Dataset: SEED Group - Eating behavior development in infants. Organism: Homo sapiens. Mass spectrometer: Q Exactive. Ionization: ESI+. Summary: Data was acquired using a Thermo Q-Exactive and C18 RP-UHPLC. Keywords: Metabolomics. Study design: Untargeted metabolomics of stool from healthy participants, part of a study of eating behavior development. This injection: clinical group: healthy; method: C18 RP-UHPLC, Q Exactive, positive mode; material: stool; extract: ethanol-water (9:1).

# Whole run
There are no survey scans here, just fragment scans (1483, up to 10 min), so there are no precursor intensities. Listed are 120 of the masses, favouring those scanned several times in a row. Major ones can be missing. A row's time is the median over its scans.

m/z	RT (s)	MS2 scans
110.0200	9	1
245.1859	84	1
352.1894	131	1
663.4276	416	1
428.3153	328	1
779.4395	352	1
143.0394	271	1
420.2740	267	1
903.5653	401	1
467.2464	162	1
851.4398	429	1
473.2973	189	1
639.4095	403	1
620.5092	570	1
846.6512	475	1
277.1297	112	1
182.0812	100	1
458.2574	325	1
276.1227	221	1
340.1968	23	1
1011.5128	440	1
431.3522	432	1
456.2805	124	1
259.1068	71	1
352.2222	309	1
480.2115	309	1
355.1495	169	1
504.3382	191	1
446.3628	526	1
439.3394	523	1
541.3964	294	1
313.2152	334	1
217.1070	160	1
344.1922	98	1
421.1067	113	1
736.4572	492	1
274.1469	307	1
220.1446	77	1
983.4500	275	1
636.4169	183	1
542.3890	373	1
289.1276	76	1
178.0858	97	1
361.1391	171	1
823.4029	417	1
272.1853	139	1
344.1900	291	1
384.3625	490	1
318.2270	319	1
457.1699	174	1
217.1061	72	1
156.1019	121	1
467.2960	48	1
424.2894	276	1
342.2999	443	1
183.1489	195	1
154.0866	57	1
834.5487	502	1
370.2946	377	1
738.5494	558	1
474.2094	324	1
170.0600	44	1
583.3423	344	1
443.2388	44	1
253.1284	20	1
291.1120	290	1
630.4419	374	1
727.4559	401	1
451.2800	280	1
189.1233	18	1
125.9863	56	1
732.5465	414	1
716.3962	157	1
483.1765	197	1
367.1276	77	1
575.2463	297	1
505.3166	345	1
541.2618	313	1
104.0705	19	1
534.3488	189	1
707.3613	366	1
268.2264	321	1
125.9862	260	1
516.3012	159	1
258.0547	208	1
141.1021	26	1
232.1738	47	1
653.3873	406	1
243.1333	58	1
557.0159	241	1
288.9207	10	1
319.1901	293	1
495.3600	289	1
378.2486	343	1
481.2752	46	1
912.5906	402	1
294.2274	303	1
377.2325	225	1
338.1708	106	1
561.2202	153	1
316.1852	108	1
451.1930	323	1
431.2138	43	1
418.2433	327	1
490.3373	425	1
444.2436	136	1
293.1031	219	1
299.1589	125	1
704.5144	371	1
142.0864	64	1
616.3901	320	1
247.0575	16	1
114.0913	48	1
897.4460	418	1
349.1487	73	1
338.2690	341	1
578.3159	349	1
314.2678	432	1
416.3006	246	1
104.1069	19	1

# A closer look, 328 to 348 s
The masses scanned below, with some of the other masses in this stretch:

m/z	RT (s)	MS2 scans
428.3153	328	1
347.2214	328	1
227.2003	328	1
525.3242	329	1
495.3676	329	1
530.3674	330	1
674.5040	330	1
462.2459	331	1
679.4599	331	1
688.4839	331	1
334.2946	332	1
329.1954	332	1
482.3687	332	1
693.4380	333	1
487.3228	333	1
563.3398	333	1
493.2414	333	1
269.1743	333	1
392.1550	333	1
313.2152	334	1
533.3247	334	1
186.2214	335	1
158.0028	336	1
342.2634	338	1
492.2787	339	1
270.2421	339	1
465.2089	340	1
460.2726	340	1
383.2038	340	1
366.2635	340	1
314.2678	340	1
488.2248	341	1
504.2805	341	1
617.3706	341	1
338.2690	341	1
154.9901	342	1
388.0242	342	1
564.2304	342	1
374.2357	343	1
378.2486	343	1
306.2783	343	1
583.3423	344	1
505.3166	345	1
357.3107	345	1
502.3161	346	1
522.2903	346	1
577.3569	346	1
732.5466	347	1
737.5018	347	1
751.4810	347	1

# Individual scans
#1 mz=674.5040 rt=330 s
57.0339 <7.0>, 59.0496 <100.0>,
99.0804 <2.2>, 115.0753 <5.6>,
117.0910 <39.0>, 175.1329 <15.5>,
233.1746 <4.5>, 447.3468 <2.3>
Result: C33H68O12, seen as [M+NH4]+; assigned to PPG (11), CC(O)COC(C)COC(C)COC(C)COC(C)COC(C)COC(C)COC(C)COC(C)COC(C)COC(C)CO. Class: Organooxygen compounds.
Candidates for C33H68O12 [M+NH4]+, with the chance of each:
PPG (11), CC(O)COC(C)COC(C)COC(C)COC(C)COC(C)COC(C)COC(C)COC(C)COC(C)COC(C)CO 0.94
something else 0.06

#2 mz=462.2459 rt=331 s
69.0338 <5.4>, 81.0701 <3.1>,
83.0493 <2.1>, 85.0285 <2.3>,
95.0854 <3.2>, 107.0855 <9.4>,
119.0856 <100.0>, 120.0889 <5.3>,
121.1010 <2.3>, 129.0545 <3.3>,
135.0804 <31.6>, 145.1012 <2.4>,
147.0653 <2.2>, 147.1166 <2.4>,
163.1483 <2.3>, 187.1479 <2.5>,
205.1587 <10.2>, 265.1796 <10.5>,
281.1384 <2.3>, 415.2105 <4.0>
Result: Fragments with one fitting formula: 119.0856 C9H11+, 107.0855 C8H11+, 69.0338 C4H5O+.

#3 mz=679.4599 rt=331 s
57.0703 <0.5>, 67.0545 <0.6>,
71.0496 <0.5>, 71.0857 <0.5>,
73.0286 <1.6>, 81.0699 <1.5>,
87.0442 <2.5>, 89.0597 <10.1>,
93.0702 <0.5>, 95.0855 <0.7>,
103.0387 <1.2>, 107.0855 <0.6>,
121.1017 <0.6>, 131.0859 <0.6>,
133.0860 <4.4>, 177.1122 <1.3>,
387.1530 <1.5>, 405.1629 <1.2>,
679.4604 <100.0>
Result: Comes out with scan 1, and together they fit one molecule, C33H68O12, as [M+NH4]+ there and [M+Na]+ here. Tentatively PPG (11), CC(O)COC(C)COC(C)COC(C)COC(C)COC(C)COC(C)COC(C)COC(C)COC(C)COC(C)CO (C33H68O12, [M+Na]+). Another ion of the same compound would help confirm this.

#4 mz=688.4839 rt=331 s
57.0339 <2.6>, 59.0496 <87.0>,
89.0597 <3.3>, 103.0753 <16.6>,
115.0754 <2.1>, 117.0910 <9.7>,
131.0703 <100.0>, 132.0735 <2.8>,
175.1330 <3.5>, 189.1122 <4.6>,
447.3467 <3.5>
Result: Fragment formulas: 131.0703 C6H11O3+, 103.0753 C5H11O2+, 59.0496 C3H7O+. C33H70NO13+; most likely C33H66O13 as [M+NH4]+. No structure assigned. Class: Organooxygen compounds.
Candidates for C33H66O13 [M+NH4]+, with the chance of each:
CC(O)COC(C)COC(C)COC(C)COC(C)COC(C)COC(C)COC(C)COC(C)COC(C)COC(C)C(=O)O (in silico) 0.10
CC(O)COC(C)COC(C)COC(C)COC(C)COC(C)COC(C)COC(C)COC(C)COC(C)COCCC(=O)O 0.08
something else 0.82

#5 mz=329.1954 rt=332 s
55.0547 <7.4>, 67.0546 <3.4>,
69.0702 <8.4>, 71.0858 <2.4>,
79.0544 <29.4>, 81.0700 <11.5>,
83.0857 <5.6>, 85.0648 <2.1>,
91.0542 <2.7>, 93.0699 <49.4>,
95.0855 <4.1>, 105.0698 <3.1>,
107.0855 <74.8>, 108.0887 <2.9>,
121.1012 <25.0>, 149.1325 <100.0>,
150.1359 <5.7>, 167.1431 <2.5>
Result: Mass differences fit C6H12O6 to 149.1325. Fragments: 149.1325 C11H17+, 107.0855 C8H11+, 93.0699 C7H9+, 79.0544 C6H7+. C17H29O6+; most likely C17H28O6 as [M+H]+. No structure assigned. Class: Carboxylic acids and derivatives.

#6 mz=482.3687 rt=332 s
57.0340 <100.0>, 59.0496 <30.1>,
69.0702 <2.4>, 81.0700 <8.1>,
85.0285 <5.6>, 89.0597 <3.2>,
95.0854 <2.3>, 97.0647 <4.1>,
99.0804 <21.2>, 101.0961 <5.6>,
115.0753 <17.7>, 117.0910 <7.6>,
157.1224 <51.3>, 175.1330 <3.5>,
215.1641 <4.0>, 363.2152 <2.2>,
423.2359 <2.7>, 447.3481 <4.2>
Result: Fragments: 157.1224 C9H17O2+, 59.0496 C3H7O+, 57.0340 C3H5O+. C24H52NO8+; most likely C24H48O8 as [M+NH4]+. No structure assigned.
Candidates for C24H48O8 [M+NH4]+, with the chance of each:
C=CCOCC(C)OCC(C)OCC(C)OCC(C)OCC(C)OCC(C)OCC(C)O (in silico) 0.10
1,5,9,13,17,21,25,29-octaoxacyclodotriacontane, C1COCCCOCCCOCCCOCCCOCCCOCCCOCCCOC1 0.08
something else 0.82

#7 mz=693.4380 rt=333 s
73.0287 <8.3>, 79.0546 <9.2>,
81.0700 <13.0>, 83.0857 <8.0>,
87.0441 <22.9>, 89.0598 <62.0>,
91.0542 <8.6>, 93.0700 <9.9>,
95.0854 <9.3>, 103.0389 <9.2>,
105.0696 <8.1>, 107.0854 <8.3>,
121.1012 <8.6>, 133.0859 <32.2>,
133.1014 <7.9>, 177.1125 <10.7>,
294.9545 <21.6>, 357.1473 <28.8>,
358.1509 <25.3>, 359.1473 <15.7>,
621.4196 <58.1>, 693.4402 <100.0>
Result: Appears at about the same time as scan 4, and the two masses fit one molecule, C33H66O13, as [M+NH4]+ there and [M+Na]+ here. The ion is then C33H66NaO13+.

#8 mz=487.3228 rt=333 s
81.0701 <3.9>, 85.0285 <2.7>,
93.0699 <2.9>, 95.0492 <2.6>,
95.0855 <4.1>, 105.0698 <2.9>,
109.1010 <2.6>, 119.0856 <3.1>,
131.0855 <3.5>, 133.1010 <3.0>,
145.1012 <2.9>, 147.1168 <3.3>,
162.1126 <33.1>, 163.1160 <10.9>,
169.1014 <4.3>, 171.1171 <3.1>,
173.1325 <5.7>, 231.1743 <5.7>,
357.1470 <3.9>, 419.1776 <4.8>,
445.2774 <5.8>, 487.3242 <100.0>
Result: Appears at about the same time as scan 6, and together they fit one molecule, C24H48O8, as [M+NH4]+ there and [M+Na]+ here. That would make the ion C24H48NaO8+.

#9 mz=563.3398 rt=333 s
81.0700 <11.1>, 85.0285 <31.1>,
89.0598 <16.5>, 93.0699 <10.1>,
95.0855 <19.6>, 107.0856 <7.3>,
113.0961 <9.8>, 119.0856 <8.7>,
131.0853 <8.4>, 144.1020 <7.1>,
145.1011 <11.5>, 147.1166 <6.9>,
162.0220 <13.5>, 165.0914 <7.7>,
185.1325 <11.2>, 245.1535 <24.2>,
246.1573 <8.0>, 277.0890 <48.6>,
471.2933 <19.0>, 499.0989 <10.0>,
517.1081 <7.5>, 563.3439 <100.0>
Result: Fragments with one fitting formula: 145.1011 C11H13+, 95.0855 C7H11+, 89.0598 C4H9O2+, 85.0285 C4H5O2+, 81.0700 C6H9+.

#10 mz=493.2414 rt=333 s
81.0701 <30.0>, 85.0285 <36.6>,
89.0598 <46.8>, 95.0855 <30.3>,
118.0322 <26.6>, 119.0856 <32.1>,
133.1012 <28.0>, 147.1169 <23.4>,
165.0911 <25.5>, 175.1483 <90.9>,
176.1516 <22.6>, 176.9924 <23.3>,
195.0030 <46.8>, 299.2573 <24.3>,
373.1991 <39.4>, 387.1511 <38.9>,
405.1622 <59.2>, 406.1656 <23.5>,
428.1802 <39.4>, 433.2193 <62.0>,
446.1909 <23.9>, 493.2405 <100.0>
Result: Mass differences fit C2H4O2 to 433.2193. C24H38NaO9+; most likely C24H38O9 as [M+Na]+. No structure assigned. A better scan would help confirm this.

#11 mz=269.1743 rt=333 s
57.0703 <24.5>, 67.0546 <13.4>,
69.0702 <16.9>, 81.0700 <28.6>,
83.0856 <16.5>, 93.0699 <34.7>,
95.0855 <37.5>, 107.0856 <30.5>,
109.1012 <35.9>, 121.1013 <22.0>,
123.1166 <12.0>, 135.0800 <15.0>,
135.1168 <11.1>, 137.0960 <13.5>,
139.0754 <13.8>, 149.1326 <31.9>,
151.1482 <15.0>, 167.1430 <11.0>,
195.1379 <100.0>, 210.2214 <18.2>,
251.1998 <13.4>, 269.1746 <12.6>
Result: Mass differences fit C6H10O4 to 123.1166. Fragment formulas: 195.1379 C12H19O2+, 109.1012 C8H13+, 95.0855 C7H11+. C15H25O4+; most likely C15H24O4 as [M+H]+. No structure assigned.

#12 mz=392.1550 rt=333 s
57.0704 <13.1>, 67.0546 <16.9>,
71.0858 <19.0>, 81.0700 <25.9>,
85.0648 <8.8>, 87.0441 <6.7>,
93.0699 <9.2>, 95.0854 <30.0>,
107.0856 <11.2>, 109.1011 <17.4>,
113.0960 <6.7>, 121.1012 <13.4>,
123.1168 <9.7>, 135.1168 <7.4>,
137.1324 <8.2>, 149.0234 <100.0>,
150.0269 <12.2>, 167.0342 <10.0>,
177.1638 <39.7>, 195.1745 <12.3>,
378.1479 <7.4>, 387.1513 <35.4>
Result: Fragments with one fitting formula: 109.1011 C8H13+, 95.0854 C7H11+, 81.0700 C6H9+, 71.0858 C5H11+, 67.0546 C5H7+.

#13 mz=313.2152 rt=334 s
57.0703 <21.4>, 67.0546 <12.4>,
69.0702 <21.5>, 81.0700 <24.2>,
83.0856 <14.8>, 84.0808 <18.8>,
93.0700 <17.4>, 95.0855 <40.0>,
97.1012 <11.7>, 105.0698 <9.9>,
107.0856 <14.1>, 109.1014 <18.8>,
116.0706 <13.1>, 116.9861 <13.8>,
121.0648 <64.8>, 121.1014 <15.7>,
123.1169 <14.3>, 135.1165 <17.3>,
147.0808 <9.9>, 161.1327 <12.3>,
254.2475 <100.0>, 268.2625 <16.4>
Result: Fragments with one fitting formula: 121.0648 C8H9O+, 95.0855 C7H11+, 81.0700 C6H9+, 69.0702 C5H9+, 57.0703 C4H9+.

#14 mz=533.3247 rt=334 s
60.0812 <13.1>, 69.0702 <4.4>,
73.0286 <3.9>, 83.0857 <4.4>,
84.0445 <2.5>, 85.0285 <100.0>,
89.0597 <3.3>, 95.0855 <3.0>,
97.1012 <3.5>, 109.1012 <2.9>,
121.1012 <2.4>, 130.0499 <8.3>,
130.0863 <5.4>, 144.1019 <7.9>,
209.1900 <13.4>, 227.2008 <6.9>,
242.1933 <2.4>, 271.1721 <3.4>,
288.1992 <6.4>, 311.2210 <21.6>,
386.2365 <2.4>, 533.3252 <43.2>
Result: C26H49N2O7S+; most likely C26H48N2O7S as [M+H]+. No structure assigned.

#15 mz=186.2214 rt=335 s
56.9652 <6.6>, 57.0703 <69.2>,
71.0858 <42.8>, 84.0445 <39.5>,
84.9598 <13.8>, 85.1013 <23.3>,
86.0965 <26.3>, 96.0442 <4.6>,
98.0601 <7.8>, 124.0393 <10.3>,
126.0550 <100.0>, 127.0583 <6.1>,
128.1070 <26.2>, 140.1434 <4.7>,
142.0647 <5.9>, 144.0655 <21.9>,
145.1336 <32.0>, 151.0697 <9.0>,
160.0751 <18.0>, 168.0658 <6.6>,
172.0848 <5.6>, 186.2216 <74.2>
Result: Composition C12H28N+; not identified further.

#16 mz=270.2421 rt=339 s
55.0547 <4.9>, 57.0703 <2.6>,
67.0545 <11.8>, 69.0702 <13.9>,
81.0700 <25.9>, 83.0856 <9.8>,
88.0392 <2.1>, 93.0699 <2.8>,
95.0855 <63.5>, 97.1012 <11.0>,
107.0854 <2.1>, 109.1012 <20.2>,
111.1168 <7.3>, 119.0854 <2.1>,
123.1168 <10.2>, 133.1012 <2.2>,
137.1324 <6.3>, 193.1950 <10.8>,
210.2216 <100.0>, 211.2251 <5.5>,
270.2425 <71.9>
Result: Mass differences fit C2H4O2 to 210.2216. Fragments: 210.2216 C14H28N+, 109.1012 C8H13+, 95.0855 C7H11+, 81.0700 C6H9+. C16H32NO2+; most likely C16H31NO2 as [M+H]+. No structure assigned.

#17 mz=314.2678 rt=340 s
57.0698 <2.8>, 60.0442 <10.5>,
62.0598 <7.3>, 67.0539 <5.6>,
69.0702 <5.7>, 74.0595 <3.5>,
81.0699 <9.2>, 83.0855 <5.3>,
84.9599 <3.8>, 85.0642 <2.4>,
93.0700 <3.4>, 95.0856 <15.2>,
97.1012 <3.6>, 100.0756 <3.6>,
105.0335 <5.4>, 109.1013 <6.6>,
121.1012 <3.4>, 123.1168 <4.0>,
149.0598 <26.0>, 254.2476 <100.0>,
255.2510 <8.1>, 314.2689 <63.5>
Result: Fragment formulas: 254.2476 C16H32NO+, 95.0856 C7H11+, 60.0442 C2H6NO+. Composition C18H36NO3+; not identified further.

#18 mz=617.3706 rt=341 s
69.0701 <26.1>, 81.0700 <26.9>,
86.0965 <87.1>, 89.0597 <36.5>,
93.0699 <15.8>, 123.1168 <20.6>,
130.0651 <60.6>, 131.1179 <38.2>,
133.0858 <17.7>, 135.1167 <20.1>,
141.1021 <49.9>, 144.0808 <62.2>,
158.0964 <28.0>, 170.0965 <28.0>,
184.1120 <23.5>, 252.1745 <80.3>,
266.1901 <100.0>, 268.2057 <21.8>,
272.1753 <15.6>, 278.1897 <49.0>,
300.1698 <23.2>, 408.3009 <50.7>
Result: Fragments with one fitting formula: 144.0808 C10H10N+, 131.1179 C6H15N2O+, 130.0651 C9H8N+, 89.0597 C4H9O2+, 86.0965 C5H12N+.

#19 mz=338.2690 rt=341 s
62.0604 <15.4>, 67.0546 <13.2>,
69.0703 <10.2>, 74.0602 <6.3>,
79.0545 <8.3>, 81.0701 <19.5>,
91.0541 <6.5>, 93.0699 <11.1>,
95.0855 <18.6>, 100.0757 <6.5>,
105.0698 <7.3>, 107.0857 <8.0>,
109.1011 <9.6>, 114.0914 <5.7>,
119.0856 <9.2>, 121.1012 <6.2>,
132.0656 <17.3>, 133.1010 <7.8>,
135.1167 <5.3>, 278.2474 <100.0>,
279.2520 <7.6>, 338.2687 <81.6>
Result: Peaks explained: 278.2474 C18H32NO+, 95.0855 C7H11+, 81.0701 C6H9+. Composition C20H36NO3+; not identified further.

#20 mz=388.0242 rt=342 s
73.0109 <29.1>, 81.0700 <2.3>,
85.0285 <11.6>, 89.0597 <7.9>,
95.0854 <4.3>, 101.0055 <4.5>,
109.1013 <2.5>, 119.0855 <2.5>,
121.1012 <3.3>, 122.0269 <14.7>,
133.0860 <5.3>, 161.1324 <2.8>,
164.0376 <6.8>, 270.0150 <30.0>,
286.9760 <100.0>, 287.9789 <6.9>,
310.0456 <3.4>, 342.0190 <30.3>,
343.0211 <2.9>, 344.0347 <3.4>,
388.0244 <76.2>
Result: Mass differences fit CH2O2 to 342.0190. Fragments with one fitting formula: 89.0597 C4H9O2+, 85.0285 C4H5O2+.

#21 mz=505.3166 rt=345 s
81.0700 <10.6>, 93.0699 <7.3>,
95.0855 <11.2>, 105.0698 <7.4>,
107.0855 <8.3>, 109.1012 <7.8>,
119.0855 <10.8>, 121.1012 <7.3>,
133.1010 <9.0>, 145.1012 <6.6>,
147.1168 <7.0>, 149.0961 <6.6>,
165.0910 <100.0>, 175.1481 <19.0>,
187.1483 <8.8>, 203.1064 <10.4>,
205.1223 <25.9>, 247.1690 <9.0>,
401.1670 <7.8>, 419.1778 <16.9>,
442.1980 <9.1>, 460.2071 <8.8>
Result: Ranked ion formulas (unconfirmed): C29H45O7+, score 0.80. If right, neutral C29H44O7, [M+H]+. If C29H45O7+: fragment formulas: 205.1223 C13H17O2+, 165.0910 C10H13O2+.

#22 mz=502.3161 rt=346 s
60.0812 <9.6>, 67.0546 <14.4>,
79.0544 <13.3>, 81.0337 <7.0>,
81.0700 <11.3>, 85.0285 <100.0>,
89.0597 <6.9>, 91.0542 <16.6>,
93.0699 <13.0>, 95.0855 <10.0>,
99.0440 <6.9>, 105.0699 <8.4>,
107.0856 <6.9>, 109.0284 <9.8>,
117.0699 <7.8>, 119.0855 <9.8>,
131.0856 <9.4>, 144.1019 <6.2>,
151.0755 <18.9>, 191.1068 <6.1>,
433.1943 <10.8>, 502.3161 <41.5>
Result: Assigned product ions: 151.0755 C9H11O2+, 85.0285 C4H5O2+. Composition C29H44NO6+; not identified further. Class: Fatty Acyls.

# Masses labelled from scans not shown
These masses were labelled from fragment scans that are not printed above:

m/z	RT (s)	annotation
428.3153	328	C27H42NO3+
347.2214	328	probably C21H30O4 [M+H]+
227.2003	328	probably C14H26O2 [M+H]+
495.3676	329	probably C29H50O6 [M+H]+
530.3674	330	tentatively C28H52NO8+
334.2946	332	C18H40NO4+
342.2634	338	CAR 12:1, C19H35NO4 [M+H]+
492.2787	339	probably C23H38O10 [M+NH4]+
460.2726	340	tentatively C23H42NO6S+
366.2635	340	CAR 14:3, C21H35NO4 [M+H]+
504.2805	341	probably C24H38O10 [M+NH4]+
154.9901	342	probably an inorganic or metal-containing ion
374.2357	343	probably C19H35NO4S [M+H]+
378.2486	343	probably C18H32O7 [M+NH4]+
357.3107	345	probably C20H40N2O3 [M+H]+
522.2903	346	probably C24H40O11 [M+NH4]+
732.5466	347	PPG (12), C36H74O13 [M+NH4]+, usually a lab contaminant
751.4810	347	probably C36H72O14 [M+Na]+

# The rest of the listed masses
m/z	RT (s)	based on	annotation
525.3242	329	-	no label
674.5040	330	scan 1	PPG (11), C33H68O12 [M+NH4]+, usually a lab contaminant
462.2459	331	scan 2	no label
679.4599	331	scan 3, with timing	probably [M+Na]+ of the molecule that gives 674.5040 (PPG (11)), usually a lab contaminant
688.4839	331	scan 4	probably C33H66O13 [M+NH4]+
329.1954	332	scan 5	probably C17H28O6 [M+H]+
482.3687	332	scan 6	probably C24H48O8 [M+NH4]+
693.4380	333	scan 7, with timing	probably [M+Na]+ of the molecule that gives 688.4839 (C33H66O13)
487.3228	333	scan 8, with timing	probably [M+Na]+ of the molecule that gives 482.3687 (C24H48O8)
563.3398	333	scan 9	no label
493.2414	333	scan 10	probably C24H38O9 [M+Na]+
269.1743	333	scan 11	probably C15H24O4 [M+H]+
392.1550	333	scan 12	no label
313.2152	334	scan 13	no label
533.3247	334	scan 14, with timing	probably C26H48N2O7S [M+H]+, though it may just be [M+K]+ of the molecule that gives 495.3676 (C29H50O6)
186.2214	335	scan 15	probably C12H28N+
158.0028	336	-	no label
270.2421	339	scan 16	probably C16H31NO2 [M+H]+
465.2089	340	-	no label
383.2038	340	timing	probably [M+Na]+ of the molecule that gives 378.2486 (C18H32O7)
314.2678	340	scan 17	C18H36NO3+
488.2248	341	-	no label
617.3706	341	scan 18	no label
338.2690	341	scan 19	C20H36NO3+
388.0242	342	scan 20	no label
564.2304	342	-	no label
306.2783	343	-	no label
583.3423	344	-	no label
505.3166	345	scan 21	no label
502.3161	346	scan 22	C29H44NO6+
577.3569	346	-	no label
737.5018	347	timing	probably [M+Na]+ of the molecule that gives 732.5466 (PPG (12)), usually a lab contaminant

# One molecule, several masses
- At 330 s, 2 masses probably come from one molecule, PPG (11) (C33H68O12), usually a lab contaminant: 674.5040 [M+NH4]+ and 679.4599 [M+Na]+.
- At 331 s, 2 masses probably come from one molecule, C33H66O13: 688.4839 [M+NH4]+ and 693.4380 [M+Na]+.
- At 332 s, 2 masses probably come from one molecule, C24H48O8: 482.3687 [M+NH4]+ and 487.3228 [M+Na]+.
- At 343 s, 2 masses probably come from one molecule, C18H32O7: 378.2486 [M+NH4]+ and 383.2038 [M+Na]+.
- At 347 s, 2 masses probably come from one molecule, PPG (12) (C36H74O13), usually a lab contaminant: 732.5466 [M+NH4]+ and 737.5018 [M+Na]+.